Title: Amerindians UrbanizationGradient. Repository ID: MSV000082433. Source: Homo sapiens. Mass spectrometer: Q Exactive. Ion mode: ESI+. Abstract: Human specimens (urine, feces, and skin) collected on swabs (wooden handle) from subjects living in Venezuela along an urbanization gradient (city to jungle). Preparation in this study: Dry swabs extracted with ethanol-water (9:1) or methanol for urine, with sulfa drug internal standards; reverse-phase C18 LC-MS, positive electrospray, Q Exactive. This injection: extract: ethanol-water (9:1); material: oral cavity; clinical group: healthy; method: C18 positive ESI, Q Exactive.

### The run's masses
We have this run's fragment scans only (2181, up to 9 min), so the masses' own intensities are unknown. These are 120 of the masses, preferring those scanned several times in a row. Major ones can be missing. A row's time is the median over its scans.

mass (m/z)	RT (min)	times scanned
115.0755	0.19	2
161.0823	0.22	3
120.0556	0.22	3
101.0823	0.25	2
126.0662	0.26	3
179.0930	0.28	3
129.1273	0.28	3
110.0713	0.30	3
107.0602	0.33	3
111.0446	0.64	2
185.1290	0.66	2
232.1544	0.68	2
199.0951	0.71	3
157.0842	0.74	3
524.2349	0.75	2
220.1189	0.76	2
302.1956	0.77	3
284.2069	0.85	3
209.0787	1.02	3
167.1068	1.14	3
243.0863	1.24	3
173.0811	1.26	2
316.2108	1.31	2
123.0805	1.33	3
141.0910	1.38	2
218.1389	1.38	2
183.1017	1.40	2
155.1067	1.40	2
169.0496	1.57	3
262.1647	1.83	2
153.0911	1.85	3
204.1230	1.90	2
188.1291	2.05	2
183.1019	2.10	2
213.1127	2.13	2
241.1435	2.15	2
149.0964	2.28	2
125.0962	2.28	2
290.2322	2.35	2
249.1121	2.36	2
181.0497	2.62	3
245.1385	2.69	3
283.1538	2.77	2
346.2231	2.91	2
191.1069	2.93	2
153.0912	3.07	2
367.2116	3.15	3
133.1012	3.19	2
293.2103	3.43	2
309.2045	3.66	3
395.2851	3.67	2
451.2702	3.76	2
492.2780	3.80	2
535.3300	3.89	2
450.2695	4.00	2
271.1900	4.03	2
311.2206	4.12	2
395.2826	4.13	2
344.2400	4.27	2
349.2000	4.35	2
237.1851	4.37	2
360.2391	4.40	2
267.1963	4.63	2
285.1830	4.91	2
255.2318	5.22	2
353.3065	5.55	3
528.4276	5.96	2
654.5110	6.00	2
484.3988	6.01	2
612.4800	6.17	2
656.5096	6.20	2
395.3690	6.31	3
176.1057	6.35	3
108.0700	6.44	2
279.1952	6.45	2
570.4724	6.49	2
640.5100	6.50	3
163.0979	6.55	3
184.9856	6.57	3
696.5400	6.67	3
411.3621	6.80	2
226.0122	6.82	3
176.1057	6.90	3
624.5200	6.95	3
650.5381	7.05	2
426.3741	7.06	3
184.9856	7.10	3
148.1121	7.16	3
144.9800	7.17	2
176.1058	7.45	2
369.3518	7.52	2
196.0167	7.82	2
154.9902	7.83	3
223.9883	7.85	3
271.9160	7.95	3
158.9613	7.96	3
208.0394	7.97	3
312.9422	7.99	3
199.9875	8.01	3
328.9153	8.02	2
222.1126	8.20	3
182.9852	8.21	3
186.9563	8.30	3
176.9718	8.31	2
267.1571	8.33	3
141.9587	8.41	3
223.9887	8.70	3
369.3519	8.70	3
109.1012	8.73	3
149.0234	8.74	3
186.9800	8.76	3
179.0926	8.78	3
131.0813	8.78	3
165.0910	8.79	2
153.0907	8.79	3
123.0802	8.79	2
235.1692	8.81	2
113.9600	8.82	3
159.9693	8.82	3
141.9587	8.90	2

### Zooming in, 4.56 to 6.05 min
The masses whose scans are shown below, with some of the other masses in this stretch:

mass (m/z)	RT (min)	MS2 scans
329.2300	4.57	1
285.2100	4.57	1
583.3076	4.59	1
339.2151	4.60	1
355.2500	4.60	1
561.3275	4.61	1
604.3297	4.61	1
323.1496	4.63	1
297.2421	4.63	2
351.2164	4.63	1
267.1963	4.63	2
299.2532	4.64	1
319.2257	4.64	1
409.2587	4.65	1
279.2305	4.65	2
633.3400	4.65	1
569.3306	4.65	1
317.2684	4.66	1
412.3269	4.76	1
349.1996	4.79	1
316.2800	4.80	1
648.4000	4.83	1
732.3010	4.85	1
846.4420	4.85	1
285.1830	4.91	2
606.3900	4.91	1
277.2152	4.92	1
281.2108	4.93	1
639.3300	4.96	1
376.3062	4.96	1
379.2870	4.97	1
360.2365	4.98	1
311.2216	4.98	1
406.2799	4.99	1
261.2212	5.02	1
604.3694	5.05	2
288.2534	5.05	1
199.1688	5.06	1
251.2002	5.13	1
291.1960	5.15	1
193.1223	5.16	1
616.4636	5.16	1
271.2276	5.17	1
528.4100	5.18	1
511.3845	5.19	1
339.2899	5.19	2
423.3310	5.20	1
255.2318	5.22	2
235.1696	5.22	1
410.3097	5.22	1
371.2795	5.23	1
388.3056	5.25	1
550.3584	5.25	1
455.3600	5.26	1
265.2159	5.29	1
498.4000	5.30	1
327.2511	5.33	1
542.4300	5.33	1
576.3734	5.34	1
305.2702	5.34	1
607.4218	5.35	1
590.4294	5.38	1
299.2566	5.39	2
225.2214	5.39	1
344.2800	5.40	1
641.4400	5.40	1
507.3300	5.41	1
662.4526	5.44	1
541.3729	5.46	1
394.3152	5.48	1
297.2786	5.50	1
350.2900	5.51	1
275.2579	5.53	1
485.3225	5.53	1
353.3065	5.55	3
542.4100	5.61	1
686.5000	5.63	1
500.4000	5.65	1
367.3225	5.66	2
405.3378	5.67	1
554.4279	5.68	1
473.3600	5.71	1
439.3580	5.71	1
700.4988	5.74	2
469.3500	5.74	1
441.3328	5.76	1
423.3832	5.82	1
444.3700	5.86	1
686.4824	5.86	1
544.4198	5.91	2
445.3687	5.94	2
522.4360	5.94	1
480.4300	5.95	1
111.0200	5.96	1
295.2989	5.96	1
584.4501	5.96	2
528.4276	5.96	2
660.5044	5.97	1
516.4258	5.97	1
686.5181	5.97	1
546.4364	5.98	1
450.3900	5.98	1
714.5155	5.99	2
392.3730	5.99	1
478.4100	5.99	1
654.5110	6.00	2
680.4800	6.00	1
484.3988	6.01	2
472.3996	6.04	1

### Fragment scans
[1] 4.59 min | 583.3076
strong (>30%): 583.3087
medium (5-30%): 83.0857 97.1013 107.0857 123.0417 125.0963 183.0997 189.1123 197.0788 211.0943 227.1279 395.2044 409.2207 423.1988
Ion formula probably C28H48NaO11+.
Peak assignments: 83.0857 = C6H11+; 97.1013 = C7H13+; 107.0857 = C8H11+; 123.0417 = C5H8NaO2+; 183.0997 = C8H16NaO3+; 189.1123 = C9H17O4+; 197.0788 = C8H14NaO4+; 211.0943 = C9H16NaO4+; 227.1279 = C12H19O4+; 423.1988 = C20H32NaO8+ loss of C8H16O3; 583.3087 = C28H48NaO11+ (precursor)

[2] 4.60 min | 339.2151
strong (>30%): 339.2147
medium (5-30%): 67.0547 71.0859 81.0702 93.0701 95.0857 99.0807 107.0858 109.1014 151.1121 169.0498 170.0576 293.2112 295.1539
Ion formula probably C19H31O5+. A better scan would help confirm this.
Peak assignments: 67.0547 = C5H7+; 71.0859 = C5H11+; 81.0702 = C6H9+; 93.0701 = C7H9+; 95.0857 = C7H11+; 99.0807 = C6H11O+; 107.0858 = C8H11+; 109.1014 = C8H13+; 151.1121 = C10H15O+ loss of C9H16O4; 169.0498 = C8H9O4+ loss of C11H22O; 170.0576 = C8H10O4+•; 293.2112 = C18H29O3+ loss of CH2O2; 295.1539 = C16H23O5+ loss of C3H8; 339.2147 = C19H31O5+ (precursor)

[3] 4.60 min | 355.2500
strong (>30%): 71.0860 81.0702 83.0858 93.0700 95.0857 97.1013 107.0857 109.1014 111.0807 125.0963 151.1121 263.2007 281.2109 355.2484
Likely formula C20H34O5 ([M+H]+, ion C20H35O5+).
Peak assignments: 71.0860 = C5H11+; 81.0702 = C6H9+; 83.0858 = C6H11+; 93.0700 = C7H9+; 95.0857 = C7H11+; 97.1013 = C7H13+; 107.0857 = C8H11+; 109.1014 = C8H13+; 111.0807 = C7H11O+; 151.1121 = C10H15O+; 263.2007 = C17H27O2+ loss of C3H8O3; 281.2109 = C17H29O3+ loss of C3H6O2; 355.2484 = C20H35O5+ (precursor)

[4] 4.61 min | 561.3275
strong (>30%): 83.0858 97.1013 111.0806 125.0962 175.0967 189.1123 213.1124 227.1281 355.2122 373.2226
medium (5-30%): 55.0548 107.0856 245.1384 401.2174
Ion formula probably C28H49O11+.
Peak assignments: 55.0548 = C4H7+; 83.0858 = C6H11+; 97.1013 = C7H13+; 107.0856 = C8H11+; 111.0806 = C7H11O+; 175.0967 = C8H15O4+; 189.1123 = C9H17O4+; 213.1124 = C11H17O4+; 227.1281 = C12H19O4+; 245.1384 = C12H21O5+; 355.2122 = C19H31O6+; 373.2226 = C19H33O7+ loss of C9H16O4; 401.2174 = C20H33O8+ loss of C8H16O3

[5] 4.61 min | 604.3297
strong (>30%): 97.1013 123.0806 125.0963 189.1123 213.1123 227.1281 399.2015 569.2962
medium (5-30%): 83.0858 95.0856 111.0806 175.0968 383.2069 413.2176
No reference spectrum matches. Tentative formulas, best first: C29H50NO12+, score 0.10. Precursor loses H2O + NH3 to 569.2962. Low-mass fragments fit 97.1013 C7H13+, 95.0856 C7H11+, 83.0858 C6H11+.

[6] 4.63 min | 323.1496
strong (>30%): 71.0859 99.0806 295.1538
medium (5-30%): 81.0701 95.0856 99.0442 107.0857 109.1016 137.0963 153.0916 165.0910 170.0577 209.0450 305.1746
The ion is C17H23O6+.
Peak assignments: 71.0859 = C5H11+; 81.0701 = C6H9+; 95.0856 = C7H11+; 99.0442 = C5H7O2+; 99.0806 = C6H11O+; 107.0857 = C8H11+; 109.1016 = C8H13+; 137.0963 = C9H13O+ loss of C8H10O5; 153.0916 = C9H13O2+ loss of C8H10O4; 165.0910 = C10H13O2+ loss of C7H10O4; 170.0577 = C8H10O4+•; 209.0450 = C10H9O5+ loss of C7H14O; 295.1538 = C16H23O5+ loss of CO

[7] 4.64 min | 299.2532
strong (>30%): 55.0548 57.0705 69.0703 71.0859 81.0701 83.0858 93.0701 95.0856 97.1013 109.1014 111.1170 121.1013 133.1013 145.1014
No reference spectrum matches. No formula scored well. Low-mass fragments fit 111.1170 C8H15+, 109.1014 C8H13+, 97.1013 C7H13+, 95.0856 C7H11+, 93.0701 C7H9+, 83.0858 C6H11+, 81.0701 C6H9+, 71.0859 C5H11+, 69.0703 C5H9+, 57.0705 C4H9+, 55.0548 C4H7+.

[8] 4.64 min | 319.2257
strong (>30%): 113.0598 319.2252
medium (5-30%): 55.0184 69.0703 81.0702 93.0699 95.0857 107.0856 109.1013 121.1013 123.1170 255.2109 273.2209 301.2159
The ion is C20H31O3+. A better scan would help confirm this.
Peak assignments: 55.0184 = C3H3O+; 69.0703 = C5H9+; 81.0702 = C6H9+; 93.0699 = C7H9+; 95.0857 = C7H11+; 107.0856 = C8H11+; 109.1013 = C8H13+; 113.0598 = C6H9O2+; 123.1170 = C9H15+ loss of C11H16O3; 255.2109 = C19H27+ loss of CH2O2 + H2O; 273.2209 = C19H29O+ loss of CH2O2; 301.2159 = C20H29O2+ loss of H2O; 319.2252 = C20H31O3+ (precursor)

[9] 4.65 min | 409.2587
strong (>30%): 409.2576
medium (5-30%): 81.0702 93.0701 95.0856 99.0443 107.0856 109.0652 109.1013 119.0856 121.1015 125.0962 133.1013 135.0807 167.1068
The ion is C21H38NaO6+. Another ion of the same compound would help confirm this.
Peak assignments: 81.0702 = C6H9+; 93.0701 = C7H9+; 95.0856 = C7H11+; 99.0443 = C5H7O2+; 107.0856 = C8H11+; 109.0652 = C7H9O+; 109.1013 = C8H13+; 119.0856 = C9H11+; 135.0807 = C9H11O+; 167.1068 = C10H15O2+; 409.2576 = C21H38NaO6+ (precursor)

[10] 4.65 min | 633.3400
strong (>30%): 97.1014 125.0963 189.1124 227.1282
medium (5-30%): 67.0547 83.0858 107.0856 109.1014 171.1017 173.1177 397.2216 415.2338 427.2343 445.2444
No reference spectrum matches. Tentative formulas, best first: C31H54O11P+, score 0.13. Low-mass fragments fit 109.1014 C8H13+, 107.0856 C8H11+, 97.1014 C7H13+, 83.0858 C6H11+, 67.0547 C5H7+.

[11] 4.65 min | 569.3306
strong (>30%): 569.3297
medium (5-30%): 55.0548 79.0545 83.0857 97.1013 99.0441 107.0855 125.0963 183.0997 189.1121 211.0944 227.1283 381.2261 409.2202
Ion formula probably C28H50NaO10+.
Peak assignments: 55.0548 = C4H7+; 79.0545 = C6H7+; 83.0857 = C6H11+; 97.1013 = C7H13+; 99.0441 = C5H7O2+; 107.0855 = C8H11+; 183.0997 = C8H16NaO3+; 189.1121 = C9H17O4+; 211.0944 = C9H16NaO4+; 227.1283 = C12H19O4+; 409.2202 = C20H34NaO7+ loss of C8H16O3; 569.3297 = C28H50NaO10+ (precursor)

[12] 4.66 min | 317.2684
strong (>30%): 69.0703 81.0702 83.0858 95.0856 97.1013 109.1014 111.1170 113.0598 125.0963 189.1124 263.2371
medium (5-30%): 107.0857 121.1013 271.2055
Likely formula C18H36O4 ([M+H]+, ion C18H37O4+). Class: Fatty Acyls.
Peak assignments: 69.0703 = C5H9+; 81.0702 = C6H9+; 83.0858 = C6H11+; 95.0856 = C7H11+; 97.1013 = C7H13+; 107.0857 = C8H11+; 109.1014 = C8H13+; 111.1170 = C8H15+; 113.0598 = C6H9O2+; 189.1124 = C9H17O4+ loss of C9H20; 263.2371 = C18H31O+ loss of 3 H2O

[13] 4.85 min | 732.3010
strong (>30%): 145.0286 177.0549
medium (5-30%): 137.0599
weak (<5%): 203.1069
[M+NH4]+ of C40H42O12; best candidate, uncertain: COc1cc(C=CC(=O)OCC(Cc2ccc(O)c(OC)c2)C(COC(=O)C=Cc2ccc(O)c(OC)c2)Cc2ccc(O)c(OC)c2)ccc1O.
Peak assignments: 137.0599 = C8H9O2+; 145.0286 = C9H5O2+; 177.0549 = C10H9O3+; 203.1069 = C13H15O2+
Ranked candidates for C40H42O12 [M+NH4]+: COc1cc(C=CC(=O)OCC(Cc2ccc(O)c(OC)c2)C(COC(=O)C=Cc2ccc(O)c(OC)c2)Cc2ccc(O)c(OC)c2)ccc1O (65%); COc1ccc(C=CC(=O)OCC(Cc2ccc(O)c(OC)c2)C(COC(=O)C=Cc2ccc(O)c(OC)c2)Cc2ccc(O)c(OC)c2)cc1O (7%); not listed (28%)

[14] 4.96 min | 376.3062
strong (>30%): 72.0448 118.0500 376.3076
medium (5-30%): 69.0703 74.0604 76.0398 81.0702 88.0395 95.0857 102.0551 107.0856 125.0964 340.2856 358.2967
The ion is C20H42NO5+.
Peak assignments: 69.0703 = C5H9+; 72.0448 = C3H6NO+; 74.0604 = C3H8NO+; 76.0398 = C2H6NO2+; 81.0702 = C6H9+; 88.0395 = C3H6NO2+; 95.0857 = C7H11+; 102.0551 = C4H8NO2+; 107.0856 = C8H11+; 118.0500 = C4H8NO3+; 340.2856 = C20H38NO3+ loss of 2 H2O; 358.2967 = C20H40NO4+ loss of H2O; 376.3076 = C20H42NO5+ (precursor)

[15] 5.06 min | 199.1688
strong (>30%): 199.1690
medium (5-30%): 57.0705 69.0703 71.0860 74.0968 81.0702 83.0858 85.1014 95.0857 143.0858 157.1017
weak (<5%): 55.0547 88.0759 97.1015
The ion is C12H23O2+.
Peak assignments: 55.0547 = C4H7+ loss of C8H16O2; 57.0705 = C4H9+ loss of C8H14O2; 69.0703 = C5H9+ loss of C7H14O2; 71.0860 = C5H11+ loss of C7H12O2; 81.0702 = C6H9+ loss of C6H14O2; 83.0858 = C6H11+ loss of C6H12O2; 85.1014 = C6H13+ loss of C6H10O2; 95.0857 = C7H11+ loss of C5H12O2; 97.1015 = C7H13+ loss of C5H10O2; 199.1690 = C12H23O2+ (precursor)

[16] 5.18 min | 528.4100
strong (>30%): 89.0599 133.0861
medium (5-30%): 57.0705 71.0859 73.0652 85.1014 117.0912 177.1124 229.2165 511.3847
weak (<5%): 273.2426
Likely CCCCCCCCCCOCCOCCOCCOCCOCCOCCOCCOCCO or a close isomer (C26H54O9, [M+NH4]+).
Peak assignments: 57.0705 = C4H9+; 71.0859 = C5H11+; 73.0652 = C4H9O+; 85.1014 = C6H13+; 89.0599 = C4H9O2+; 117.0912 = C6H13O2+; 177.1124 = C8H17O4+; 229.2165 = C14H29O2+; 273.2426 = C16H33O3+; 511.3847 = C26H55O9+ loss of NH3

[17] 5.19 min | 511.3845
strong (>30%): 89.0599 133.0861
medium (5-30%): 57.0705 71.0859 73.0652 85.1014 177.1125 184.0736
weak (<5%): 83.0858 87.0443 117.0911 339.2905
Comes out with scan 16, and together they fit one molecule, C26H54O9, as [M+NH4]+ there and [M+H]+ here. So this ion is probably C26H55O9+.
Peak assignments: 57.0705 = C4H9+; 71.0859 = C5H11+; 73.0652 = C4H9O+; 83.0858 = C6H11+; 85.1014 = C6H13+; 87.0443 = C4H7O2+; 89.0599 = C4H9O2+; 117.0911 = C6H13O2+; 177.1125 = C8H17O4+
Ranked candidates for C26H54O9 [M+H]+: CCCCCCCCCCOCCOCCOCCOCCOCCOCCOCCOCCO (43%); not listed (57%)

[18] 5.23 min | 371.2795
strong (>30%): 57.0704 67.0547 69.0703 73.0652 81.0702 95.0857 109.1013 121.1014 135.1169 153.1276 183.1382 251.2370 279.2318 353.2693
A weak lead: MG 18:2;O, C21H38O5, [M+H]+.
Peak assignments: 57.0704 = C4H9+; 67.0547 = C5H7+; 69.0703 = C5H9+; 73.0652 = C4H9O+; 81.0702 = C6H9+; 95.0857 = C7H11+; 109.1013 = C8H13+; 135.1169 = C10H15+; 153.1276 = C10H17O+; 183.1382 = C11H19O2+ loss of C10H20O3; 251.2370 = C17H31O+ loss of C4H8O4; 279.2318 = C18H31O2+ loss of C3H8O3; 353.2693 = C21H37O4+ loss of H2O

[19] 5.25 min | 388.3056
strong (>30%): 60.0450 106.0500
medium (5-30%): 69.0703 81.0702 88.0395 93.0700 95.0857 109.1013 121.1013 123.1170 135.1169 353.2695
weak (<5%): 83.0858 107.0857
Comes out with scan 18, and the two masses fit one molecule, C21H38O5, as [M+H]+ there and [M+NH4]+ here. The ion is then C21H42NO5+.
Peak assignments: 60.0450 = C2H6NO+; 69.0703 = C5H9+; 81.0702 = C6H9+; 83.0858 = C6H11+; 88.0395 = C3H6NO2+; 93.0700 = C7H9+; 95.0857 = C7H11+; 106.0500 = C3H8NO3+; 107.0857 = C8H11+; 109.1013 = C8H13+; 123.1170 = C9H15+; 135.1169 = C10H15+; 353.2695 = C21H37O4+ loss of H2O + NH3

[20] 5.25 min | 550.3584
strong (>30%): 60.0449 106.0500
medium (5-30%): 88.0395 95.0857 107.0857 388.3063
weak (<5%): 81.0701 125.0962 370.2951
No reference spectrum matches. Tentative formulas, best first: C27H52NO10+, score 0.43. Precursor loses C6H10O5 to 388.3063. Low-mass fragments fit 107.0857 C8H11+, 106.0500 C3H8NO3+, 95.0857 C7H11+, 88.0395 C3H6NO2+, 60.0449 C2H6NO+.

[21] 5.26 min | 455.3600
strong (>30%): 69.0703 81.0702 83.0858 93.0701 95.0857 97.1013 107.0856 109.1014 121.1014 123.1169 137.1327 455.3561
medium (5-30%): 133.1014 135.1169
Ion formula probably C23H51O8+. Another ion of the same compound would help confirm this.
Peak assignments: 69.0703 = C5H9+; 81.0702 = C6H9+; 83.0858 = C6H11+; 93.0701 = C7H9+; 95.0857 = C7H11+; 97.1013 = C7H13+; 107.0856 = C8H11+; 109.1014 = C8H13+; 123.1169 = C9H15+; 135.1169 = C10H15+; 137.1327 = C10H17+; 455.3561 = C23H51O8+ (precursor)

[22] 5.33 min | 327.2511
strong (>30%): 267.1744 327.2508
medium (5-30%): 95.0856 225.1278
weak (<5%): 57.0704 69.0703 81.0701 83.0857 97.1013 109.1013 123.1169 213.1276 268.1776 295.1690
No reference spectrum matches. No formula scored well. Low-mass fragments fit 109.1013 C8H13+, 97.1013 C7H13+, 95.0856 C7H11+, 83.0857 C6H11+, 81.0701 C6H9+, 69.0703 C5H9+, 57.0704 C4H9+.

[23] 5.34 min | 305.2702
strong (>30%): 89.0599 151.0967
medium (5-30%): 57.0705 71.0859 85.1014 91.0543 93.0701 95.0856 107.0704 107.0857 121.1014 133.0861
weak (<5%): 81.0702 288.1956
Tentatively 2-[2-(2-undecoxyethoxy)ethoxy]ethanol, CCCCCCCCCCCOCCOCCOCCO or a related isomer (C17H36O4, [M+H]+).
Peak assignments: 57.0705 = C4H9+; 71.0859 = C5H11+; 81.0702 = C6H9+; 85.1014 = C6H13+; 91.0543 = C7H7+; 93.0701 = C7H9+; 95.0856 = C7H11+; 107.0704 = C4H11O3+ loss of C13H26O; 107.0857 = C8H11+; 151.0967 = C6H15O4+ loss of C11H22

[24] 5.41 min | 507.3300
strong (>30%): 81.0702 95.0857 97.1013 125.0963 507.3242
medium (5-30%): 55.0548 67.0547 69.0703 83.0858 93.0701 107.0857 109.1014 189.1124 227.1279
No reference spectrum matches. Tentative formulas, best first: C29H47O7+, score 0.34. Low-mass fragments fit 109.1014 C8H13+, 107.0857 C8H11+, 97.1013 C7H13+, 95.0857 C7H11+, 93.0701 C7H9+, 83.0858 C6H11+, 81.0702 C6H9+, 69.0703 C5H9+, 67.0547 C5H7+, 55.0548 C4H7+.

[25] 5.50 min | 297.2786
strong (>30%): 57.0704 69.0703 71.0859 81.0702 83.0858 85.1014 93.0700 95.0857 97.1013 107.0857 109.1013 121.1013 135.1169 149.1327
The ion is C19H37O2+.
Peak assignments: 57.0704 = C4H9+; 69.0703 = C5H9+; 71.0859 = C5H11+; 81.0702 = C6H9+; 83.0858 = C6H11+; 85.1014 = C6H13+; 93.0700 = C7H9+; 95.0857 = C7H11+; 97.1013 = C7H13+; 107.0857 = C8H11+; 109.1013 = C8H13+ loss of C11H24O2; 135.1169 = C10H15+; 149.1327 = C11H17+

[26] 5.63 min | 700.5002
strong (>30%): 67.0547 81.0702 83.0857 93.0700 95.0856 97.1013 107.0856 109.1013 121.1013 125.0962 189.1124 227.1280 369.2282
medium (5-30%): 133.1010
Ion formula probably C38H70NO10+.
Peak assignments: 67.0547 = C5H7+; 81.0702 = C6H9+; 83.0857 = C6H11+; 93.0700 = C7H9+; 95.0856 = C7H11+; 97.1013 = C7H13+; 107.0856 = C8H11+; 109.1013 = C8H13+; 189.1124 = C9H17O4+; 227.1280 = C12H19O4+; 369.2282 = C20H33O6+

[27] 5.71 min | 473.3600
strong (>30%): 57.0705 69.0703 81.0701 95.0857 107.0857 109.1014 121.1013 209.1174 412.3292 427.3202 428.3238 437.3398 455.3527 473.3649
Ion formula probably C30H49O4+.
Peak assignments: 57.0705 = C4H9+; 69.0703 = C5H9+; 81.0701 = C6H9+; 95.0857 = C7H11+; 107.0857 = C8H11+; 109.1014 = C8H13+; 209.1174 = C12H17O3+; 427.3202 = C28H43O3+ loss of C2H6O; 437.3398 = C30H45O2+ loss of 2 H2O; 455.3527 = C30H47O3+ loss of H2O; 473.3649 = C30H49O4+ (precursor)

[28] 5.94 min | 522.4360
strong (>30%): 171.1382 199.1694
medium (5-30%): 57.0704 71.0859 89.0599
Ion formula probably C28H60NO7+.
Peak assignments: 57.0704 = C4H9+; 71.0859 = C5H11+; 171.1382 = C10H19O2+; 199.1694 = C12H23O2+
Ranked candidates for C28H56O7 [M+NH4]+: CCCCCCCCCC(=O)OCCOCCOCCOCCOCCOCCCCCCCC (37%); CCCCCCCCCCOCCOCCOCCOCCOCCOC(=O)CCCCCCC (10%); not listed (53%)

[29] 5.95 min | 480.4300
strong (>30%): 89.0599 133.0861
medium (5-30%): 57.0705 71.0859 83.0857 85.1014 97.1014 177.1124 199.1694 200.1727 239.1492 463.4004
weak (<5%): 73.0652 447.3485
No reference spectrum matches. No formula scored well. Low-mass fragments fit 97.1014 C7H13+, 89.0599 C4H9O2+, 85.1014 C6H13+, 83.0857 C6H11+, 71.0859 C5H11+, 57.0705 C4H9+. Possible markers: 89.0599 (polyethylene glycol unit).

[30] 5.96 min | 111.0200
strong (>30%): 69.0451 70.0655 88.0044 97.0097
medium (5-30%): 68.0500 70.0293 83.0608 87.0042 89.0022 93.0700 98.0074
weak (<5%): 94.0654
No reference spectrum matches. No formula scored well.

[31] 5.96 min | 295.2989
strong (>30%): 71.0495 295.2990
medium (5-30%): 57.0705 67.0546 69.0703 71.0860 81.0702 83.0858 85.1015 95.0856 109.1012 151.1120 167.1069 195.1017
Ion formula probably C20H39O+.
Peak assignments: 57.0705 = C4H9+; 67.0546 = C5H7+; 69.0703 = C5H9+; 71.0495 = C4H7O+; 71.0860 = C5H11+; 81.0702 = C6H9+; 83.0858 = C6H11+; 85.1015 = C6H13+; 95.0856 = C7H11+; 109.1012 = C8H13+ loss of C12H26O; 295.2990 = C20H39O+ (precursor)

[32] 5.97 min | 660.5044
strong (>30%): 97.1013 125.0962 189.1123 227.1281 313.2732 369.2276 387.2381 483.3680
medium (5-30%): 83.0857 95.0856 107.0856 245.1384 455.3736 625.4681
Ion formula probably C36H70NO9+.
Peak assignments: 83.0857 = C6H11+; 95.0856 = C7H11+; 97.1013 = C7H13+; 107.0856 = C8H11+; 189.1123 = C9H17O4+; 227.1281 = C12H19O4+; 245.1384 = C12H21O5+; 313.2732 = C19H37O3+; 387.2381 = C20H35O7+; 455.3736 = C27H51O5+; 483.3680 = C28H51O6+ loss of C8H19NO3; 625.4681 = C36H65O8+ loss of H2O + NH3

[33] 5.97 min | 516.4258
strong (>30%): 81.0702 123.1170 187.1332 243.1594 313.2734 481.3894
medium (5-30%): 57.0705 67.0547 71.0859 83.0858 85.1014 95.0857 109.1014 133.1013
Ion formula probably C29H58NO6+.
Peak assignments: 57.0705 = C4H9+; 67.0547 = C5H7+; 71.0859 = C5H11+; 81.0702 = C6H9+; 83.0858 = C6H11+; 85.1014 = C6H13+; 95.0857 = C7H11+; 109.1014 = C8H13+; 123.1170 = C9H15+; 187.1332 = C10H19O3+; 243.1594 = C13H23O4+; 313.2734 = C19H37O3+; 481.3894 = C29H53O5+ loss of H2O + NH3

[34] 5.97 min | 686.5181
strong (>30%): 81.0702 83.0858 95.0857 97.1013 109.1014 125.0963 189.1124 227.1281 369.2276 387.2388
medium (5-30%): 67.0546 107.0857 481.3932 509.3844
Ion formula probably C38H72NO9+.
Peak assignments: 67.0546 = C5H7+; 81.0702 = C6H9+; 83.0858 = C6H11+; 95.0857 = C7H11+; 97.1013 = C7H13+; 107.0857 = C8H11+; 109.1014 = C8H13+; 189.1124 = C9H17O4+; 227.1281 = C12H19O4+; 369.2276 = C20H33O6+; 387.2388 = C20H35O7+; 509.3844 = C30H53O6+ loss of C8H19NO3

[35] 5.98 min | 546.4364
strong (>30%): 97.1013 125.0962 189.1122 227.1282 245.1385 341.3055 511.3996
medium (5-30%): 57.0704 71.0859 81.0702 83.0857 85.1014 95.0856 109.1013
Likely formula C30H56O7 ([M+NH4]+, ion C30H60NO7+).
Peak assignments: 57.0704 = C4H9+; 71.0859 = C5H11+; 81.0702 = C6H9+; 83.0857 = C6H11+; 85.1014 = C6H13+; 95.0856 = C7H11+; 97.1013 = C7H13+; 109.1013 = C8H13+; 189.1122 = C9H17O4+; 227.1282 = C12H19O4+; 245.1385 = C12H21O5+; 341.3055 = C21H41O3+; 511.3996 = C30H55O6+ loss of H2O + NH3

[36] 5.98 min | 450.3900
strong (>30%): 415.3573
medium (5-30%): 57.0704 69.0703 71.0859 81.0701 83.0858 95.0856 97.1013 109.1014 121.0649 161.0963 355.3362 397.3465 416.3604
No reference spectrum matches. No formula scored well. Low-mass fragments fit 109.1014 C8H13+, 97.1013 C7H13+, 95.0856 C7H11+, 83.0858 C6H11+, 81.0701 C6H9+, 71.0859 C5H11+, 69.0703 C5H9+, 57.0704 C4H9+.

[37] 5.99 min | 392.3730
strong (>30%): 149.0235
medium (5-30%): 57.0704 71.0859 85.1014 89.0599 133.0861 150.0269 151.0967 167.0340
The ion is C22H50NO4+.

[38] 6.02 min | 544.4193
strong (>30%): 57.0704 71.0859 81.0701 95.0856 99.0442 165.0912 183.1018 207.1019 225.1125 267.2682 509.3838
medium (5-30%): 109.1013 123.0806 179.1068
Likely formula C30H54O7 ([M+NH4]+, ion C30H58NO7+).
Peak assignments: 57.0704 = C4H9+; 71.0859 = C5H11+; 81.0701 = C6H9+; 95.0856 = C7H11+; 99.0442 = C5H7O2+; 109.1013 = C8H13+; 165.0912 = C10H13O2+; 179.1068 = C11H15O2+; 183.1018 = C10H15O3+; 207.1019 = C12H15O3+; 225.1125 = C12H17O4+; 267.2682 = C18H35O+; 509.3838 = C30H53O6+ loss of H2O + NH3

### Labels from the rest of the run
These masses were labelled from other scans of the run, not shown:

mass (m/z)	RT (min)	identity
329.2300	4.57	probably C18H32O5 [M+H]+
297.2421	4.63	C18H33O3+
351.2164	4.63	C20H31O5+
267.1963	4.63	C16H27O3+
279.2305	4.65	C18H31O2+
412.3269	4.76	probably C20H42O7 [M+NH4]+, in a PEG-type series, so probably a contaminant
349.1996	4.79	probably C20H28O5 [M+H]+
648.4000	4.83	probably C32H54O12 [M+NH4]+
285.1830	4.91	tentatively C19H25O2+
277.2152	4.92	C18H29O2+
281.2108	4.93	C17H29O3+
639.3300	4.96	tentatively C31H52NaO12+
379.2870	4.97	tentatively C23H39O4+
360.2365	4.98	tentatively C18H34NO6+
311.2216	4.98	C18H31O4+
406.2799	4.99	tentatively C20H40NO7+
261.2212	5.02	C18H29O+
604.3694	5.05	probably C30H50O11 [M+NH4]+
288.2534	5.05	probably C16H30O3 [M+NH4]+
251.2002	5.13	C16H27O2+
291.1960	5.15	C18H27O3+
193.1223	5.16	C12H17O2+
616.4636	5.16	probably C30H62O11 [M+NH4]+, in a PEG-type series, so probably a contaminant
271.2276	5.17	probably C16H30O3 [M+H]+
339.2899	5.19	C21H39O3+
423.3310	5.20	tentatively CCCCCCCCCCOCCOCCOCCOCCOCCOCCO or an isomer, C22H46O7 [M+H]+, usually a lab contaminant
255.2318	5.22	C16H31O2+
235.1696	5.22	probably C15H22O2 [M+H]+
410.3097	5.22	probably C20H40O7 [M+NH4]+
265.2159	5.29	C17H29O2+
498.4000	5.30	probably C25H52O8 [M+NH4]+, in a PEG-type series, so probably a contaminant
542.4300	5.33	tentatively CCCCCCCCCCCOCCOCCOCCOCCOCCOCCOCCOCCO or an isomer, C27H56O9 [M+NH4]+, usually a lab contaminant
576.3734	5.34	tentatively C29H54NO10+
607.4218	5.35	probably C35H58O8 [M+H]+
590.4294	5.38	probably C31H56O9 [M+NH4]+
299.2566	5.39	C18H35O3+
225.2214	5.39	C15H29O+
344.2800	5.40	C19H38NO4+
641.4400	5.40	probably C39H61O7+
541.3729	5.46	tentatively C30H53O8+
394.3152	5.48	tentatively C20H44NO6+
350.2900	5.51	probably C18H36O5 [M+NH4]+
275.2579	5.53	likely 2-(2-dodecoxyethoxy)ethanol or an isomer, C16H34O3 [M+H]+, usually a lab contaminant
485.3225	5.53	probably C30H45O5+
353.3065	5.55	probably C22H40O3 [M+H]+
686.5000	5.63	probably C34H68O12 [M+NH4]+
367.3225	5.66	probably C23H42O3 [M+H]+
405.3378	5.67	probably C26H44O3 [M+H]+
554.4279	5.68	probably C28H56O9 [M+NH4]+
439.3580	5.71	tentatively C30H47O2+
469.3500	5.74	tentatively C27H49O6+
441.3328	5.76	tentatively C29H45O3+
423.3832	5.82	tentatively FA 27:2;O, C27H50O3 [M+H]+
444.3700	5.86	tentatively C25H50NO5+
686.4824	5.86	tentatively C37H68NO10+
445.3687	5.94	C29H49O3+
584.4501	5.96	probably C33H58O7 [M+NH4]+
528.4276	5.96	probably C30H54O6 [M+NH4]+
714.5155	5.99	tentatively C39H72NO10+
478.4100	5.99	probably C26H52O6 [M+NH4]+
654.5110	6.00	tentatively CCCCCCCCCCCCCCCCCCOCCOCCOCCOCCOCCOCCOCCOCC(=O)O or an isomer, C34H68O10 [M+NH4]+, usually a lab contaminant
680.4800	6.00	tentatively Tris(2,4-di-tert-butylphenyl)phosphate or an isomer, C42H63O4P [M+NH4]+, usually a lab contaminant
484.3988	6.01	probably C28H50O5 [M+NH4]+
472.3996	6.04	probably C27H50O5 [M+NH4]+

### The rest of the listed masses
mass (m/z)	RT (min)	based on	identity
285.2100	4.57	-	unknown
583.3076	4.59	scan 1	tentatively C28H48NaO11+
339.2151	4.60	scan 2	tentatively C19H31O5+
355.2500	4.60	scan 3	probably C20H34O5 [M+H]+
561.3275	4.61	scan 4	tentatively C28H49O11+
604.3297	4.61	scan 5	unknown
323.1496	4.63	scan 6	C17H23O6+
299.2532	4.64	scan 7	unknown
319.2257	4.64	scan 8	probably C20H31O3+
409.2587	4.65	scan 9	probably C21H38NaO6+
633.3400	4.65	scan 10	unknown
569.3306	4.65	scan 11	tentatively C28H50NaO10+
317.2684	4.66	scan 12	probably C18H36O4 [M+H]+
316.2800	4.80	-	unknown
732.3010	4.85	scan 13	tentatively COc1cc(C=CC(=O)OCC(Cc2ccc(O)c(OC)c2)C(COC(=O)C=Cc2ccc(O)c(OC)c2)Cc2ccc(O)c(OC)c2)ccc1O, C40H42O12 [M+NH4]+
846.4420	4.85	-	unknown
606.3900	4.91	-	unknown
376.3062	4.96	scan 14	C20H42NO5+
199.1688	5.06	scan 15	C12H23O2+
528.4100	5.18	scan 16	likely CCCCCCCCCCOCCOCCOCCOCCOCCOCCOCCOCCO or an isomer, C26H54O9 [M+NH4]+, usually a lab contaminant
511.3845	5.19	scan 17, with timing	probably [M+H]+ of the molecule that gives 528.4100 (likely CCCCCCCCCCOCCOCCOCCOCCOCCOCCOCCOCCO or an isomer), usually a lab contaminant
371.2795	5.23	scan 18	tentatively MG 18:2;O, C21H38O5 [M+H]+
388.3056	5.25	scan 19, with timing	probably [M+NH4]+ of the molecule that gives 371.2795 (tentatively MG 18:2;O)
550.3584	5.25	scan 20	unknown
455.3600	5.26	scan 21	tentatively C23H51O8+
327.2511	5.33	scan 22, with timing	probably [M+Na]+ of the molecule that gives 305.2702 (tentatively 2-[2-(2-undecoxyethoxy)ethoxy]ethanol or an isomer), usually a lab contaminant
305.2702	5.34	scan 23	tentatively 2-[2-(2-undecoxyethoxy)ethoxy]ethanol or an isomer, C17H36O4 [M+H]+, usually a lab contaminant
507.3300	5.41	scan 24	unknown
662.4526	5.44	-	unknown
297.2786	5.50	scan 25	C19H37O2+
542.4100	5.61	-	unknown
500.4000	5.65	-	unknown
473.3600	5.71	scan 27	tentatively C30H49O4+
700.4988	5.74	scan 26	tentatively C38H70NO10+
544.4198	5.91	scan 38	probably C30H54O7 [M+NH4]+
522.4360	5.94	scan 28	tentatively C28H60NO7+
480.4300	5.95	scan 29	unknown
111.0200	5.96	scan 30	unknown
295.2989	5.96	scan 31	tentatively C20H39O+
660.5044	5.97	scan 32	tentatively C36H70NO9+
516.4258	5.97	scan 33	tentatively C29H58NO6+
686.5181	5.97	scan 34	tentatively C38H72NO9+
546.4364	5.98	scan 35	probably C30H56O7 [M+NH4]+
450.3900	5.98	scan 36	unknown
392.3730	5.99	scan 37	probably C22H50NO4+

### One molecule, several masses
- At 5.18 min, 2 masses probably come from one molecule, likely CCCCCCCCCCOCCOCCOCCOCCOCCOCCOCCOCCO or an isomer (C26H54O9), usually a lab contaminant: 528.4100 [M+NH4]+ and 511.3845 [M+H]+.
- At 5.23 min, 2 masses probably come from one molecule, tentatively MG 18:2;O (C21H38O5): 371.2795 [M+H]+ and 388.3056 [M+NH4]+.
- At 5.34 min, 2 masses probably come from one molecule, tentatively 2-[2-(2-undecoxyethoxy)ethoxy]ethanol or an isomer (C17H36O4), usually a lab contaminant: 305.2702 [M+H]+ and 327.2511 [M+Na]+.